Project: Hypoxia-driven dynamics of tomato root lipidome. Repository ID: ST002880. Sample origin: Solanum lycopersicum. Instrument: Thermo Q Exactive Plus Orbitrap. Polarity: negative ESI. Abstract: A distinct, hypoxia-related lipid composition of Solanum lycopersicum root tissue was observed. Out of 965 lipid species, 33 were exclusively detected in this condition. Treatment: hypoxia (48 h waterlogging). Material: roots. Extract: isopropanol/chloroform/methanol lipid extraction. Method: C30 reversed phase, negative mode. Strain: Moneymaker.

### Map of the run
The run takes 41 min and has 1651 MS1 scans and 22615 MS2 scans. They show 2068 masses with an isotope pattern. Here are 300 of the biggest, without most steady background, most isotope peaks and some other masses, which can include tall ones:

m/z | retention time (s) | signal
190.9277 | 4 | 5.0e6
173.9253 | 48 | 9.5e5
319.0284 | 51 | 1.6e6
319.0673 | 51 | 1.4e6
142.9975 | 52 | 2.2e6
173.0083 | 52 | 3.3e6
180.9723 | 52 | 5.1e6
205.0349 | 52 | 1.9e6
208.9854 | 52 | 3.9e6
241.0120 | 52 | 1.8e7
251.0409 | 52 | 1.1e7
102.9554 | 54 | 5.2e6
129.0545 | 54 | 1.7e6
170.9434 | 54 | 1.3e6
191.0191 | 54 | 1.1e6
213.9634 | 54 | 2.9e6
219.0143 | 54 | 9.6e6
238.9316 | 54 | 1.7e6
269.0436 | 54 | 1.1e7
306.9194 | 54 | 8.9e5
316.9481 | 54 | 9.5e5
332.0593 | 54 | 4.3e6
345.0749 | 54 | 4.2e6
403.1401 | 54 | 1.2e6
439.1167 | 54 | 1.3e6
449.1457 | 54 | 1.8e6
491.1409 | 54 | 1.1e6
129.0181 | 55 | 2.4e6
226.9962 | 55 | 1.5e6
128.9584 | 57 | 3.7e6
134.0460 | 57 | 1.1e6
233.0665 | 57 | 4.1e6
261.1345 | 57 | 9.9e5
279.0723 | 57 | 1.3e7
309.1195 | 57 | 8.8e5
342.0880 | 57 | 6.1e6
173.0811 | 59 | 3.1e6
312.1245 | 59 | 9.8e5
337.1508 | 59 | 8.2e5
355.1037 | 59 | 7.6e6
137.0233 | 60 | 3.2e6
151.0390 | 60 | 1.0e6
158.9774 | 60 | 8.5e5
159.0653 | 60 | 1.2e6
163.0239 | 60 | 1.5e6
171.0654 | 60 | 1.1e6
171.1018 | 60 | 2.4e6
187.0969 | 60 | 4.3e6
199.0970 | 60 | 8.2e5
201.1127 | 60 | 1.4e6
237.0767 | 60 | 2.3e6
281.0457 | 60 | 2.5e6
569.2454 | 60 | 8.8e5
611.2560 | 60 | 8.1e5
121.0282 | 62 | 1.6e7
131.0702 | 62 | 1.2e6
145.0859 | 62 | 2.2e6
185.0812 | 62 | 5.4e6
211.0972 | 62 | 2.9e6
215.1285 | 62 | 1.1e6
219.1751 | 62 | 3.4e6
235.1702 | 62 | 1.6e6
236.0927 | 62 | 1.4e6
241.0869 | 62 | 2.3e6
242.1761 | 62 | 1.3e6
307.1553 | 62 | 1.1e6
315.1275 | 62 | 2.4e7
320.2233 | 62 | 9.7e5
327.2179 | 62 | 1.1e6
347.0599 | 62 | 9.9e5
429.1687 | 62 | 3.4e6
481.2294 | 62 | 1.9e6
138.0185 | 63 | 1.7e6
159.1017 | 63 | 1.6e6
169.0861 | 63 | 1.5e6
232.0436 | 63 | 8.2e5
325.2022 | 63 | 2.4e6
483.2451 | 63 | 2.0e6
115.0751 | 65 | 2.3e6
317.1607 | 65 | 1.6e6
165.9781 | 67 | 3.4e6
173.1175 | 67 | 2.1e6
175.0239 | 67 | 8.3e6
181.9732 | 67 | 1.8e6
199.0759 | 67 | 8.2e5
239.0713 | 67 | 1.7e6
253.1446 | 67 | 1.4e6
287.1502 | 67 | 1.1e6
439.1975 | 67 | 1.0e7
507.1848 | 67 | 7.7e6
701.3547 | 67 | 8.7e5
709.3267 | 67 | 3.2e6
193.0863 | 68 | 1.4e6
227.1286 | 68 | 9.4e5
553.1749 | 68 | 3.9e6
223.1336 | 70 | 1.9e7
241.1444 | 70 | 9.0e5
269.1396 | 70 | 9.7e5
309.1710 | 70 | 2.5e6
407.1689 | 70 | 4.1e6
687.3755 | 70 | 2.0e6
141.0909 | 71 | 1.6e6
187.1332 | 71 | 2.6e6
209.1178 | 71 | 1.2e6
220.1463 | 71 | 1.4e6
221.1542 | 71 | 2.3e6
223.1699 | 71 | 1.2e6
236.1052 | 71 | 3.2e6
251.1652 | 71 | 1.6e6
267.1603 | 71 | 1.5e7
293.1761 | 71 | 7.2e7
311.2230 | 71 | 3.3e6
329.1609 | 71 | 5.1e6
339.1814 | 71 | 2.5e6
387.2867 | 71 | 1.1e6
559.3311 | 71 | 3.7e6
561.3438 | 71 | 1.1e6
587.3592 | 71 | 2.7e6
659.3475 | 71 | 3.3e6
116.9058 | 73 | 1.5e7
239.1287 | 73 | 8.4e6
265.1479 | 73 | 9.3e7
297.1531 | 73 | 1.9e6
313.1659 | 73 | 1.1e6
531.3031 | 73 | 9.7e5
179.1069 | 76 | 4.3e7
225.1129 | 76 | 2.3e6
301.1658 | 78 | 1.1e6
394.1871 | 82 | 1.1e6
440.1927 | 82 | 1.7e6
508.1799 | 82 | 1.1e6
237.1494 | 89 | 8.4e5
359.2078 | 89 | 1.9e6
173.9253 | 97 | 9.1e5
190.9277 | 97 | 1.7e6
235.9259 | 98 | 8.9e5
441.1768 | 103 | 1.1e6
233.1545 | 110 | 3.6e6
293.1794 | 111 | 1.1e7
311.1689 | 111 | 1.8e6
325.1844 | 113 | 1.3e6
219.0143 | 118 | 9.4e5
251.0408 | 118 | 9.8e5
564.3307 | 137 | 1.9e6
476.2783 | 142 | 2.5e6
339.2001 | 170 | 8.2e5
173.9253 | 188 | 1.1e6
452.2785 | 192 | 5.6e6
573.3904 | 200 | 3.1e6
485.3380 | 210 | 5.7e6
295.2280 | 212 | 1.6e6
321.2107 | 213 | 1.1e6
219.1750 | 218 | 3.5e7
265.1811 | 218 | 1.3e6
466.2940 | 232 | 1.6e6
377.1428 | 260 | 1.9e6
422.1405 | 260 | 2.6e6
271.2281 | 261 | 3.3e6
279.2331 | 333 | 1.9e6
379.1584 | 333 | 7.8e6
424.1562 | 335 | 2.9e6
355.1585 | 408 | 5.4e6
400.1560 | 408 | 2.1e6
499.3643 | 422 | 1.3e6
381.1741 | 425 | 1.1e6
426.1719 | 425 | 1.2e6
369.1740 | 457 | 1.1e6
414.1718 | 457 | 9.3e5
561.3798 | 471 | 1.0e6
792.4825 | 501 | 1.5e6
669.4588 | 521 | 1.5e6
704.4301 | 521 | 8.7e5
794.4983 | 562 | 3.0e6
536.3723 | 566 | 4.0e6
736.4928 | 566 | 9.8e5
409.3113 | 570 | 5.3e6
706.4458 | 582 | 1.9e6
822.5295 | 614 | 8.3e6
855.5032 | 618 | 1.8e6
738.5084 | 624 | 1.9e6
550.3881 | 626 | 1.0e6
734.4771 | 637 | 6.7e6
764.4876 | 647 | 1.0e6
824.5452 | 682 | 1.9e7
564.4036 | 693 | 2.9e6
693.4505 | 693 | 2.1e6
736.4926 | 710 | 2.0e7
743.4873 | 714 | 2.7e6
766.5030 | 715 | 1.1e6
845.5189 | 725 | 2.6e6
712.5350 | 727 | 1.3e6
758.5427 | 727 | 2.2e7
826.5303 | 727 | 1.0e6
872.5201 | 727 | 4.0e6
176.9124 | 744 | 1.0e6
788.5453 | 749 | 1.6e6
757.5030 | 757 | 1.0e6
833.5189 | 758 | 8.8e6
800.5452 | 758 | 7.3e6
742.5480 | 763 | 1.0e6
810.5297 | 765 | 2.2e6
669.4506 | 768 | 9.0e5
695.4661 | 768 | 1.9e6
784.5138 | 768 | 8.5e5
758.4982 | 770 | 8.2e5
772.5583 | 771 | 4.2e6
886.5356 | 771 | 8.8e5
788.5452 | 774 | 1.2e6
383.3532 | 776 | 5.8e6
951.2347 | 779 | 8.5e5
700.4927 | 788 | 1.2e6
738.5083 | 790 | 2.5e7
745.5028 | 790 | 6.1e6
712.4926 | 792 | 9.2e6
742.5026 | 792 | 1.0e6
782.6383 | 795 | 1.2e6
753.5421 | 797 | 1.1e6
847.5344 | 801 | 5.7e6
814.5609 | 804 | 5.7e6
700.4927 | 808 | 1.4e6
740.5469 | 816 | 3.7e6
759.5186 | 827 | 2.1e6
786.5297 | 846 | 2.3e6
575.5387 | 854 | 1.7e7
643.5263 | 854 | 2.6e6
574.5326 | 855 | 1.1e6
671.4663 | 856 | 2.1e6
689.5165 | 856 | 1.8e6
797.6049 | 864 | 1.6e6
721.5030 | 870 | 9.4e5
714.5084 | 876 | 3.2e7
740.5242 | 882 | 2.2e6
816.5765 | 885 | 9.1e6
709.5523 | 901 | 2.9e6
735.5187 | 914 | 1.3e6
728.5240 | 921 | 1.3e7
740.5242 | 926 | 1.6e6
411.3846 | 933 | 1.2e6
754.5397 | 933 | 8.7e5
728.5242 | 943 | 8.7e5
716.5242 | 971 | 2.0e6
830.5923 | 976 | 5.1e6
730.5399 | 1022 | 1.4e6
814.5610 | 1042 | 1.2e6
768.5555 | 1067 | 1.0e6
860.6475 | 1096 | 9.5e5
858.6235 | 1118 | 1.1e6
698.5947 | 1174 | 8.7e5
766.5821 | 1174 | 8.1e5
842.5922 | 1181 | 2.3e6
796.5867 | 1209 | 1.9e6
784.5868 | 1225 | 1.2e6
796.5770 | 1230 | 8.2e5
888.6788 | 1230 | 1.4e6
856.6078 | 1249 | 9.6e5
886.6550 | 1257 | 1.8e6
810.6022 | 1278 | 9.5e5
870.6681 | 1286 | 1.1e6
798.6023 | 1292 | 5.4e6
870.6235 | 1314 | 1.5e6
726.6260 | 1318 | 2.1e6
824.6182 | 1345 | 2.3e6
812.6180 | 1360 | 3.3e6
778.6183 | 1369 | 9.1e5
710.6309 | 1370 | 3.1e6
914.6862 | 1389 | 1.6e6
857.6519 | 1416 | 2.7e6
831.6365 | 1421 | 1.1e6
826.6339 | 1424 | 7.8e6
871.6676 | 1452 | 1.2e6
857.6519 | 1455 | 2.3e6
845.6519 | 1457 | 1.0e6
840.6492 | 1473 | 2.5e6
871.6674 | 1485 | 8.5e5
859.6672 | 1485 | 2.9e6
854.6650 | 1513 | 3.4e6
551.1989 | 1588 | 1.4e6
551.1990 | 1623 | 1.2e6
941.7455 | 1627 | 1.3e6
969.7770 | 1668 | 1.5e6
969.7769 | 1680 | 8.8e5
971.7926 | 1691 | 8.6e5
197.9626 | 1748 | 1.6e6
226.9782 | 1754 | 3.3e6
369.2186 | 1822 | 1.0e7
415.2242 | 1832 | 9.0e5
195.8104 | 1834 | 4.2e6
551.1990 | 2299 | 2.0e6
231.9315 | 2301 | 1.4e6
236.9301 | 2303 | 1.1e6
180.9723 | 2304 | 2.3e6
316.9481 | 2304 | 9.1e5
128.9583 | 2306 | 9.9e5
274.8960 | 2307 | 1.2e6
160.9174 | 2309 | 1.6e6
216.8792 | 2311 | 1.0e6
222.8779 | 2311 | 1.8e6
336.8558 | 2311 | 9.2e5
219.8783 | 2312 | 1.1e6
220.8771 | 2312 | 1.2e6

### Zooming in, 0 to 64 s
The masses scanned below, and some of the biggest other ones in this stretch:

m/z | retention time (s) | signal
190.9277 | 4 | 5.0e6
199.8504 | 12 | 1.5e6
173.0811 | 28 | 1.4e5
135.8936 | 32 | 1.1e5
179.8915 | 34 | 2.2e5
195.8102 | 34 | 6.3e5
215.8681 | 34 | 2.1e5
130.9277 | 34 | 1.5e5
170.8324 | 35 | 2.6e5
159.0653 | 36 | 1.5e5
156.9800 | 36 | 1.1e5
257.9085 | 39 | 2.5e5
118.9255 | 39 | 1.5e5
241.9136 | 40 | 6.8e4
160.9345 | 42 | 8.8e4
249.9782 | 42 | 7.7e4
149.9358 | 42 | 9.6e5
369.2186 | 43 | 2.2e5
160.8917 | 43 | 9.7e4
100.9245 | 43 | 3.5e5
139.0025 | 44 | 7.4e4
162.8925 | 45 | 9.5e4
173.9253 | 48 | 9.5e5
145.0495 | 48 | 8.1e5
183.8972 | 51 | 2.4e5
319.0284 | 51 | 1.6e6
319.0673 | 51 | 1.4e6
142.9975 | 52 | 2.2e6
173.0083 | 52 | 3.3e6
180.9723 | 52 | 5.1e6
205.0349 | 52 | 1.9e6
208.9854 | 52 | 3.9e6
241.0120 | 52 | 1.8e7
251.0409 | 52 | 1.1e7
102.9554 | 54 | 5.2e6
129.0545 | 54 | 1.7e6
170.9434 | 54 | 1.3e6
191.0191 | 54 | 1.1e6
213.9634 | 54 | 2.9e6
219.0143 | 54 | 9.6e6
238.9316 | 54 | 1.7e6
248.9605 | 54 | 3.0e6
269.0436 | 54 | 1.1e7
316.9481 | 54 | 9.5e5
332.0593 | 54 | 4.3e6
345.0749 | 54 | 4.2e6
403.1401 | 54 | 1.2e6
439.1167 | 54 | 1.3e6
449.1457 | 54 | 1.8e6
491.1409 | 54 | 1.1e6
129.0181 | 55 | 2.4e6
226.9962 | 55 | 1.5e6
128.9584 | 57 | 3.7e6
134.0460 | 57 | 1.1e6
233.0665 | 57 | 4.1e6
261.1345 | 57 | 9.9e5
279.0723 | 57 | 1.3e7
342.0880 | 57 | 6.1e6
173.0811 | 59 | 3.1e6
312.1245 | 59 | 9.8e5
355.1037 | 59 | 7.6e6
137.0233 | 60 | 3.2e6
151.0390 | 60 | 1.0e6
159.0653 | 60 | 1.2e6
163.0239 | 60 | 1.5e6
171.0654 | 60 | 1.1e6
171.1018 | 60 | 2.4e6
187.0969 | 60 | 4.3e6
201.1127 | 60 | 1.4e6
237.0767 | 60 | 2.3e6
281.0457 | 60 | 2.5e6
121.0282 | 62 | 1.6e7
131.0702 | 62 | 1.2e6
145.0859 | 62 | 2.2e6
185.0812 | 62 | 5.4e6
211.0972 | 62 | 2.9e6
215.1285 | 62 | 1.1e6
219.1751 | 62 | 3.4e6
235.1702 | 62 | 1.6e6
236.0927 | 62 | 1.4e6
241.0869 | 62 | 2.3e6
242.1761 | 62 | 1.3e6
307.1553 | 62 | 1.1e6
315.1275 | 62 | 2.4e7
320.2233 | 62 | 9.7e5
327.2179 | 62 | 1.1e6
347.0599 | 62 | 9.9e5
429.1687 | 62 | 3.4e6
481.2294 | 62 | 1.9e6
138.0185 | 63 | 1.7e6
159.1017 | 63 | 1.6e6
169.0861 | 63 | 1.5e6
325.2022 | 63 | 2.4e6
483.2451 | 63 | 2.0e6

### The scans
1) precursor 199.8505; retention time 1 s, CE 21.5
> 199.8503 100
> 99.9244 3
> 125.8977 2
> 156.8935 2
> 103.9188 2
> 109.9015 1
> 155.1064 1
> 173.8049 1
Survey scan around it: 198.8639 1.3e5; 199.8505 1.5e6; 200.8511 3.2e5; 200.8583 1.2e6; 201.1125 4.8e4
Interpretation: Likely inorganic or metal-containing ion. (p = 0.80)

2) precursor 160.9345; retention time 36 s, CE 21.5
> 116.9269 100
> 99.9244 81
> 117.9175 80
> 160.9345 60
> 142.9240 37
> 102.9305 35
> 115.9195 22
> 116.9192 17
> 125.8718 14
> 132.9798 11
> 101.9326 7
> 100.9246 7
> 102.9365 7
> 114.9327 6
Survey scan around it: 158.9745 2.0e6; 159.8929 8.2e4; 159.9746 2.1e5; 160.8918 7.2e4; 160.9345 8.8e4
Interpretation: Likely inorganic or metal-containing ion. (p = 0.80) The spectrum may be mixed.

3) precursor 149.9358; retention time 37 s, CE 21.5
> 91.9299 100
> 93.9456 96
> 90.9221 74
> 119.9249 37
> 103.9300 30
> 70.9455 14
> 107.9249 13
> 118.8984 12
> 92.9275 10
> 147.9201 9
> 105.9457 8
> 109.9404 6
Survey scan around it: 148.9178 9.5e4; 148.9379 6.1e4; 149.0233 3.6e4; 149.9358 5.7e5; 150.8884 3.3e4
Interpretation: Likely inorganic or metal-containing ion. (p = 0.80)

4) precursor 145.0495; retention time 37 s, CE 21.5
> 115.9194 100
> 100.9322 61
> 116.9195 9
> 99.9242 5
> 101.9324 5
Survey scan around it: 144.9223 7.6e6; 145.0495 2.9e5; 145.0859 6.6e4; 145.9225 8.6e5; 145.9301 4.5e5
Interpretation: Likely inorganic or metal-containing ion. (p = 0.80) The spectrum may be mixed.

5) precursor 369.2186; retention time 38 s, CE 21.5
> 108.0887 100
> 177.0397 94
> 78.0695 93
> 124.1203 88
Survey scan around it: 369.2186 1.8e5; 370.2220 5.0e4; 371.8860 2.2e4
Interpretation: Ion formula probably C22H29N2O3-. A better scan would help confirm this. Much of the strong signal is not assigned to this ion.

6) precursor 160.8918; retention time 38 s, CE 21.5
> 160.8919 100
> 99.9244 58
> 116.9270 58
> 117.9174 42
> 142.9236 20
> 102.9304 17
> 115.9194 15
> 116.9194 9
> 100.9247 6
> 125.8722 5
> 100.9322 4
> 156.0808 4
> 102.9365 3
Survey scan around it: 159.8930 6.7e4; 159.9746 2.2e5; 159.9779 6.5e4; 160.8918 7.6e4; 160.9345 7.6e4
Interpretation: Likely inorganic or metal-containing ion. (p = 0.80) The spectrum may be mixed.

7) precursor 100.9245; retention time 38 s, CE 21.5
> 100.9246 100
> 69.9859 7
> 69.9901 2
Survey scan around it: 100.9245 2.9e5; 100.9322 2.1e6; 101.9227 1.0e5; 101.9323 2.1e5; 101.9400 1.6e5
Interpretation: Likely inorganic or metal-containing ion. A better scan would help confirm this. (p = 0.78) The spectrum may be mixed.

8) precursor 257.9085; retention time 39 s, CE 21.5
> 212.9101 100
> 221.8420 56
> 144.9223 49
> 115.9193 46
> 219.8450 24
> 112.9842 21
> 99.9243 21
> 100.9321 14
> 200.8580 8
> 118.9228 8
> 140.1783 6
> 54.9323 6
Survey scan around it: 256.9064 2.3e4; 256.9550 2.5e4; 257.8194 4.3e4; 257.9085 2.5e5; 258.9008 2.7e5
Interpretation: Likely inorganic or metal-containing ion. (p = 0.80)

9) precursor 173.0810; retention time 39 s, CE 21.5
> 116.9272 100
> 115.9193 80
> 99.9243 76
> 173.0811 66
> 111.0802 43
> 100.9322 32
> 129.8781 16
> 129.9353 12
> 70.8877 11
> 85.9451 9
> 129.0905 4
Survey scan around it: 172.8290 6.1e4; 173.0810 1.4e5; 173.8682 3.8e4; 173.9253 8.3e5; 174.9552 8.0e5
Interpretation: Likely inorganic or metal-containing ion. (p = 0.80)

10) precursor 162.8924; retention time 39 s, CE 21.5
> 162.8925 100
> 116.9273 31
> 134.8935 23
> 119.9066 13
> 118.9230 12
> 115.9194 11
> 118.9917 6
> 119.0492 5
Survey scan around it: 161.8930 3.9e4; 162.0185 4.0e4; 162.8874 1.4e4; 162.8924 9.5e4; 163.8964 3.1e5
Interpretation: Likely inorganic or metal-containing ion. (p = 0.80)

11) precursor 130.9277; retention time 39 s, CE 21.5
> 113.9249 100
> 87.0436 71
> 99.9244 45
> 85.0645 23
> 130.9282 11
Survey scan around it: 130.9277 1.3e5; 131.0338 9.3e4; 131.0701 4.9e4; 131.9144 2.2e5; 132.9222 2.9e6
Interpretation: Likely inorganic or metal-containing ion. (p = 0.80) The spectrum may be mixed.

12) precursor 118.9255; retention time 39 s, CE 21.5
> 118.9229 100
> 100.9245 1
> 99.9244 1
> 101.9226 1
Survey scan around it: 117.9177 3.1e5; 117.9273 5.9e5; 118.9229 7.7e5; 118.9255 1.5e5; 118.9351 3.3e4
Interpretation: Likely inorganic or metal-containing ion. (p = 0.80)

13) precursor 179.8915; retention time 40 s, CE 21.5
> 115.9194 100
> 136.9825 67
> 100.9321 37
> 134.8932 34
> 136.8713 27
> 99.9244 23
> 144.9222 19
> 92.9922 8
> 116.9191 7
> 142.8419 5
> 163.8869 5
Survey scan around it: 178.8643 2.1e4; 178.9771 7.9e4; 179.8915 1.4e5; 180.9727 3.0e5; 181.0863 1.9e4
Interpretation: Likely inorganic or metal-containing ion. (p = 0.80)

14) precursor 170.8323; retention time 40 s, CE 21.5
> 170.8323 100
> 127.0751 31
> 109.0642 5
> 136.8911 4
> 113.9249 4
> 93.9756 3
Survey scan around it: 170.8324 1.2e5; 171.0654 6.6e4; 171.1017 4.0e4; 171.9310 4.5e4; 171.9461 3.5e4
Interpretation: Likely inorganic or metal-containing ion. A better scan would help confirm this. (p = 0.78) The spectrum may be mixed.

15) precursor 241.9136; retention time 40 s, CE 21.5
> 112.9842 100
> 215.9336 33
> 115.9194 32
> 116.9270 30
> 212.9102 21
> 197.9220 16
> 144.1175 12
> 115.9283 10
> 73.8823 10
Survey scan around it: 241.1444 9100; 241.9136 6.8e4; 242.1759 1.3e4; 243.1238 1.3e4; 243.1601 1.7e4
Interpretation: Likely inorganic or metal-containing ion. (p = 0.80)

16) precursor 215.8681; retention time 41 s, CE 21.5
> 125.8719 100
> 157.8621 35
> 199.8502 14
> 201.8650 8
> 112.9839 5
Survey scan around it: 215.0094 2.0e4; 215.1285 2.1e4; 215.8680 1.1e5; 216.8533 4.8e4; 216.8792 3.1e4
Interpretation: Likely inorganic or metal-containing ion. (p = 0.80)

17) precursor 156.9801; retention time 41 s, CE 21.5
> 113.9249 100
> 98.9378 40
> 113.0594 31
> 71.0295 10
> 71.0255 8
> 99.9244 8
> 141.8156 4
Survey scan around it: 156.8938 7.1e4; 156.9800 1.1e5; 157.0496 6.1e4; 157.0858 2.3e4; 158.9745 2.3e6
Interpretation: Likely inorganic or metal-containing ion. (p = 0.80) The spectrum may be mixed.

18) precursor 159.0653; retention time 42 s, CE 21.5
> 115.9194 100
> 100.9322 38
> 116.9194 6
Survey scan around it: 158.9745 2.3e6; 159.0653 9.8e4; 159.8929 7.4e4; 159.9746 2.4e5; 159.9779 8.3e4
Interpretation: Likely inorganic or metal-containing ion. (p = 0.80) The spectrum may be mixed.

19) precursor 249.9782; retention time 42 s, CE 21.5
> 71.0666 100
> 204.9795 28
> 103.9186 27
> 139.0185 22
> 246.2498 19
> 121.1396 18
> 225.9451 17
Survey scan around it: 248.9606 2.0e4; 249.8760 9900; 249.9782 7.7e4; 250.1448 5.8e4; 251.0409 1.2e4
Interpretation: Likely inorganic or metal-containing ion. A better scan would help confirm this. (p = 0.78)

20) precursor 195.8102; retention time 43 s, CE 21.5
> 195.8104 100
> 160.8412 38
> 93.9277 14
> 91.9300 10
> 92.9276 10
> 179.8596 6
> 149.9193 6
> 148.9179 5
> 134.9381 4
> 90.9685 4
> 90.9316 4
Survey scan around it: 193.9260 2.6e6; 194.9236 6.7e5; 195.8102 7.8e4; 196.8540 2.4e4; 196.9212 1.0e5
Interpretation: Likely inorganic or metal-containing ion. (p = 0.80)

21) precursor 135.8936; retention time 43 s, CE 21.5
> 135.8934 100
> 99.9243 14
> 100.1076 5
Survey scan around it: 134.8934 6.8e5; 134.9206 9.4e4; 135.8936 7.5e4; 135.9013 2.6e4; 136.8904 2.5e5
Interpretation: Likely inorganic or metal-containing ion. A better scan would help confirm this. (p = 0.78)

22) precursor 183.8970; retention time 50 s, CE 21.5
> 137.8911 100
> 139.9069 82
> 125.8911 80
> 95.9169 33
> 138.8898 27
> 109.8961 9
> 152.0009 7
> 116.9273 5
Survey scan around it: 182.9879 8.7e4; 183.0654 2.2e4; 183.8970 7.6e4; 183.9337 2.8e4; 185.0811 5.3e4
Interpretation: Likely inorganic or metal-containing ion. (p = 0.80)

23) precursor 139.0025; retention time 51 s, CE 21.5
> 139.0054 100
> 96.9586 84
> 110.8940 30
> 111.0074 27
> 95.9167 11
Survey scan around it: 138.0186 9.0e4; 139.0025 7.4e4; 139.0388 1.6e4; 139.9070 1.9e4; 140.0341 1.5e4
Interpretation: Likely inorganic or metal-containing ion. (p = 0.65)

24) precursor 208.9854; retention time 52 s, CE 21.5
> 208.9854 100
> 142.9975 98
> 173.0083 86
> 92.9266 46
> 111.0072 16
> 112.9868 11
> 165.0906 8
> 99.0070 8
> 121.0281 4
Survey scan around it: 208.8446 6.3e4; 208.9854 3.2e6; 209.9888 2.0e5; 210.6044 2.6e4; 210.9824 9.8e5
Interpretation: Losses from the precursor: HCl to 173.0083, H3PO4 to 111.0072. No confident formula. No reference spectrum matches.

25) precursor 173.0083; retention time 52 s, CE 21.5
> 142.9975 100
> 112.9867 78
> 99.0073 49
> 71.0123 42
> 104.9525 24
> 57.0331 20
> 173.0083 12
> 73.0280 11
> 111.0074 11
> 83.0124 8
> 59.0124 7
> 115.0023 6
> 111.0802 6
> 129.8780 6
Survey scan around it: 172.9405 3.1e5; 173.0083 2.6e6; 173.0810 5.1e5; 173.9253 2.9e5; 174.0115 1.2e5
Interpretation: Losses from the precursor: CH2O to 142.9975, C2H4O2 to 112.9867, C2H2O3 to 99.0073. No confident formula. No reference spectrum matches.

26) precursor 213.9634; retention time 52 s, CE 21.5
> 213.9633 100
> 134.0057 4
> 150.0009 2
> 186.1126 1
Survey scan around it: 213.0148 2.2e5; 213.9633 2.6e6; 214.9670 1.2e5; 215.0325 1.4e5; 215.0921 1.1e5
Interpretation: Losses from the precursor: SO3 to 134.0057. Composition C7H4NO3S2-; not identified further. A better scan would help confirm this.

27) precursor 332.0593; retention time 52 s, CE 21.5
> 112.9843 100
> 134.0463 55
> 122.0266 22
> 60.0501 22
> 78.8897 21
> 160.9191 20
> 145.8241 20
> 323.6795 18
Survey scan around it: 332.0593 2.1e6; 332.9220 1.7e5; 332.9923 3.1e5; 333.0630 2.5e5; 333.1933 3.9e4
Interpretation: Likely inorganic or metal-containing ion. (p = 0.65)

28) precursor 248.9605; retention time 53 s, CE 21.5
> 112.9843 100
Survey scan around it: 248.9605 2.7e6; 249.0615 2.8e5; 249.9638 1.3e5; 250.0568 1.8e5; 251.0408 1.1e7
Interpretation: Likely inorganic or metal-containing ion. (p = 0.80)

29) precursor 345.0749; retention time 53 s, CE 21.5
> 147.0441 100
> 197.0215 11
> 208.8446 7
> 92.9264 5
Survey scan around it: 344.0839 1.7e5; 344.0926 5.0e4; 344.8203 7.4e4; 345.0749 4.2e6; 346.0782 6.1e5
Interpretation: Composition C15H18ClO7-; not identified further.

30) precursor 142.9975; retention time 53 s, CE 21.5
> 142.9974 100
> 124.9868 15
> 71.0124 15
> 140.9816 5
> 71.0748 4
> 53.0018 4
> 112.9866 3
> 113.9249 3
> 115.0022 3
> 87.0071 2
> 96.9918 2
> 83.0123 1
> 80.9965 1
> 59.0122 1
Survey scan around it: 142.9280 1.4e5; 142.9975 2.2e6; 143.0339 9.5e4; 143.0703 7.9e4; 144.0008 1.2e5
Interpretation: Losses from the precursor: H2O to 124.9868, CO to 115.0022, CH2O to 112.9866, CH2O2 to 96.9918. No confident formula. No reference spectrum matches.

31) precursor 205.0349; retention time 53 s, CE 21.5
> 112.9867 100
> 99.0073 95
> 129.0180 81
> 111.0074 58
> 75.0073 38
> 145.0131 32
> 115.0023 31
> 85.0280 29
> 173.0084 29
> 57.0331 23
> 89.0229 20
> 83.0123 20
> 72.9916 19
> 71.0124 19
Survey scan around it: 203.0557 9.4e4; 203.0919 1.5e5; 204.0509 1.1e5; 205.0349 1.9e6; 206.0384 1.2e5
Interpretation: Losses from the precursor: CH4O to 173.0084, C2H4O2 to 145.0131, C5H8O4 to 72.9916. Ion formula probably C7H9O7-. Another ion of the same compound would help confirm this.

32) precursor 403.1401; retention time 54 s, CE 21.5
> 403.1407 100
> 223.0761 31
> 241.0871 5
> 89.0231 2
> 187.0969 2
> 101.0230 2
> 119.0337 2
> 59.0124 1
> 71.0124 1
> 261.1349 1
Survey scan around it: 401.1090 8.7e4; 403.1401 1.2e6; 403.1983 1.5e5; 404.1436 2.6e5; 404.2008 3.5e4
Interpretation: Losses from the precursor: C6H10O5 to 241.0871, C6H12O6 to 223.0761. Fragment formulas: 241.0871 C15H13O3-, 223.0761 C15H11O2-. C21H23O8-; most likely C21H24O8 as [M-H]-. No structure assigned. (p = 0.82)

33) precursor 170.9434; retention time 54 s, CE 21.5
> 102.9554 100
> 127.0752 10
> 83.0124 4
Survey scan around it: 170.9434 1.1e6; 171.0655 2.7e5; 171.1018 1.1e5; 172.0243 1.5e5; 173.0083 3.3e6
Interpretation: Likely inorganic or metal-containing ion. (p = 0.80)

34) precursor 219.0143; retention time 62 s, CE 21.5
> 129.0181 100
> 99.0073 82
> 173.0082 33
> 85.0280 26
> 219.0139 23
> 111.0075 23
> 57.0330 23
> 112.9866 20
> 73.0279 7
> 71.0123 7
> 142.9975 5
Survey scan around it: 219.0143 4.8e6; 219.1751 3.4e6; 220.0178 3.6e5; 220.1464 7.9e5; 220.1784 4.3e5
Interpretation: Losses from the precursor: CH2O2 to 173.0082. Ion formula probably C7H7O8-. Another ion of the same compound would help confirm this.

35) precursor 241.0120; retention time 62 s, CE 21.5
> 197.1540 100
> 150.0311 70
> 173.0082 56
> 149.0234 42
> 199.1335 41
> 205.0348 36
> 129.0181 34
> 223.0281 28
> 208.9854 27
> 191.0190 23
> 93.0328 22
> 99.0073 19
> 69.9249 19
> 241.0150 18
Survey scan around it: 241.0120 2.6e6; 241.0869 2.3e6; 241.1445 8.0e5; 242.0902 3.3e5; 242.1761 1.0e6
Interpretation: Appears at about the same time as scan 31, and together they fit one molecule, C7H10O7, as [M-H]- there and [M+Cl]- here. That would make the ion C7H10ClO7-.

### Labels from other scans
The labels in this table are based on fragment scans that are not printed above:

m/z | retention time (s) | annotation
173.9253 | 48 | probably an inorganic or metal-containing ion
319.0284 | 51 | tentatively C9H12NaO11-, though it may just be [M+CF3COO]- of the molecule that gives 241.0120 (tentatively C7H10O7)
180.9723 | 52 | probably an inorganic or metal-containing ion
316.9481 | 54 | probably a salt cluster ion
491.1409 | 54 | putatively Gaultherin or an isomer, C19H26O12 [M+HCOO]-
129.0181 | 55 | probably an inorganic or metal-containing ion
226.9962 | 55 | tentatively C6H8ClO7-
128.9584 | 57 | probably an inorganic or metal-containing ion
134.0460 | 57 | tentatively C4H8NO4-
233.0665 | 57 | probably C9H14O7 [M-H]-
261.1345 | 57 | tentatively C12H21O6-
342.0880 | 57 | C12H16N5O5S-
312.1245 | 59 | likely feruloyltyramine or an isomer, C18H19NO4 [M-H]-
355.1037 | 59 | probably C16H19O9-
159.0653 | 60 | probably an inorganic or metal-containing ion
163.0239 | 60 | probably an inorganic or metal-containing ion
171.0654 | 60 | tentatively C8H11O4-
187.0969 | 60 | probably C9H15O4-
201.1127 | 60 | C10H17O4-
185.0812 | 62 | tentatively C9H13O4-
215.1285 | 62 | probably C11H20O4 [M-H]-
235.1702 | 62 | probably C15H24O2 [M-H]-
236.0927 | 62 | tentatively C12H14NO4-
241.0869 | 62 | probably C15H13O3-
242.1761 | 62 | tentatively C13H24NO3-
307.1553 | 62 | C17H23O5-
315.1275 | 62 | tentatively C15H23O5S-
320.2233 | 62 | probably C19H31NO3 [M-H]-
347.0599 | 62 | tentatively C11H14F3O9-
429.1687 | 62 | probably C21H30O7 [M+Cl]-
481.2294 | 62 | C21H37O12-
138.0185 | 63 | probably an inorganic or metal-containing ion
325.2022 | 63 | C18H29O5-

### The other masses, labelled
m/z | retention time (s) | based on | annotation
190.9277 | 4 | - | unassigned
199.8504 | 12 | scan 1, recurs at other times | probably an inorganic or metal-containing ion (perhaps background, or a peak's tail)
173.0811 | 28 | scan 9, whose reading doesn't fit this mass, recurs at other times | unassigned (perhaps background, or a peak's tail)
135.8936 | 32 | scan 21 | probably an inorganic or metal-containing ion
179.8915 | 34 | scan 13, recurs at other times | probably an inorganic or metal-containing ion (perhaps background, or a peak's tail)
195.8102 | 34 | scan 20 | probably an inorganic or metal-containing ion
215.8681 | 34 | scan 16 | probably an inorganic or metal-containing ion
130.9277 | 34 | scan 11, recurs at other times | probably an inorganic or metal-containing ion (perhaps background, or a peak's tail)
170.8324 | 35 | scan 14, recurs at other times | probably an inorganic or metal-containing ion (perhaps background, or a peak's tail)
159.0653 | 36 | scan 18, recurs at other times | probably an inorganic or metal-containing ion (perhaps background, or a peak's tail)
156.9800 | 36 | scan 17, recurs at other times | probably an inorganic or metal-containing ion (perhaps background, or a peak's tail)
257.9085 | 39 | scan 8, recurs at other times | probably an inorganic or metal-containing ion (perhaps background, or a peak's tail)
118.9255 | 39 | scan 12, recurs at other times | probably an inorganic or metal-containing ion (perhaps background, or a peak's tail)
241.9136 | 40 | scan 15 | probably an inorganic or metal-containing ion
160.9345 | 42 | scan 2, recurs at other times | probably an inorganic or metal-containing ion (perhaps background, or a peak's tail)
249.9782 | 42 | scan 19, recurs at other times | probably an inorganic or metal-containing ion (perhaps background, or a peak's tail)
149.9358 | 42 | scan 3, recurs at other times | probably an inorganic or metal-containing ion (perhaps background, or a peak's tail)
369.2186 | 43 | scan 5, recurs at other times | tentatively C22H29N2O3- (the spectrum may be mixed) (perhaps background, or a peak's tail)
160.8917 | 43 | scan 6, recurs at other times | probably an inorganic or metal-containing ion (perhaps background, or a peak's tail)
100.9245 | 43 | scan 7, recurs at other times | probably an inorganic or metal-containing ion (perhaps background, or a peak's tail)
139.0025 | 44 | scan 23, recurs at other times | probably an inorganic or metal-containing ion (perhaps background, or a peak's tail)
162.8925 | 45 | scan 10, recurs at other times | probably an inorganic or metal-containing ion (perhaps background, or a peak's tail)
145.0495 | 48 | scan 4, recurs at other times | probably an inorganic or metal-containing ion (perhaps background, or a peak's tail)
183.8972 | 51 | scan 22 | probably an inorganic or metal-containing ion
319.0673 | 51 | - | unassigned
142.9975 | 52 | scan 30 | unassigned
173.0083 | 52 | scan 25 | unassigned
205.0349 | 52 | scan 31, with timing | probably [M-H]- of the molecule that gives 241.0120 (tentatively C7H10O7)
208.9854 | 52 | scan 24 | unassigned
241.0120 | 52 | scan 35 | tentatively C7H10ClO7- (the spectrum may be mixed), which with 205.0349 and 251.0409 fits [M+Cl]- of C7H10O7
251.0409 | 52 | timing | probably [M+HCOO]- of the molecule that gives 241.0120 (tentatively C7H10O7)
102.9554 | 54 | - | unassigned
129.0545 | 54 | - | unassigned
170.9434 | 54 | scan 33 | probably an inorganic or metal-containing ion
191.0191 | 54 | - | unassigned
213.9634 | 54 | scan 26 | probably C7H4NO3S2-
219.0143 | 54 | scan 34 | tentatively C7H7O8-
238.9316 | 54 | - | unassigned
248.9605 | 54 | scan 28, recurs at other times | probably an inorganic or metal-containing ion (perhaps background, or a peak's tail)
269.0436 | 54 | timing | probably [M+Cl]- of the molecule that gives 233.0665 (C9H14O7)
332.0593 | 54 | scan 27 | probably an inorganic or metal-containing ion
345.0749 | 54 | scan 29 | probably C15H18ClO7-
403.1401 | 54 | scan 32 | probably C21H24O8 [M-H]-
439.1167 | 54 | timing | probably [M+Cl]- of the molecule that gives 403.1401 (C21H24O8)
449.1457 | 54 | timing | probably [M+HCOO]- of the molecule that gives 403.1401 (C21H24O8)
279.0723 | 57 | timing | probably [M+HCOO]- of the molecule that gives 233.0665 (C9H14O7)
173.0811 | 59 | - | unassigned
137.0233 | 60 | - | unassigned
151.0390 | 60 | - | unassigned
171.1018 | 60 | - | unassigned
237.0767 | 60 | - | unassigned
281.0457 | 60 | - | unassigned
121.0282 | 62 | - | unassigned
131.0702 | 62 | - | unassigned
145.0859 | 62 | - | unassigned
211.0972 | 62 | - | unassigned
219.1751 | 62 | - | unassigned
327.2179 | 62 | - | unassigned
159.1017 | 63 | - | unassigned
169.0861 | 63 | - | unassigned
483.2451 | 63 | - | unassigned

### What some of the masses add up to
- At 52 s, 3 masses probably come from one molecule, C7H10O7: 241.0120 [M+Cl]-, 205.0349 [M-H]- and 251.0409 [M+HCOO]-.
- At 54 s, 3 masses probably come from one molecule, C21H24O8: 403.1401 [M-H]-, 449.1457 [M+HCOO]- and 439.1167 [M+Cl]-.
- At 57 s, 3 masses probably come from one molecule, C9H14O7: 233.0665 [M-H]-, 279.0723 [M+HCOO]- and 269.0436 [M+Cl]-.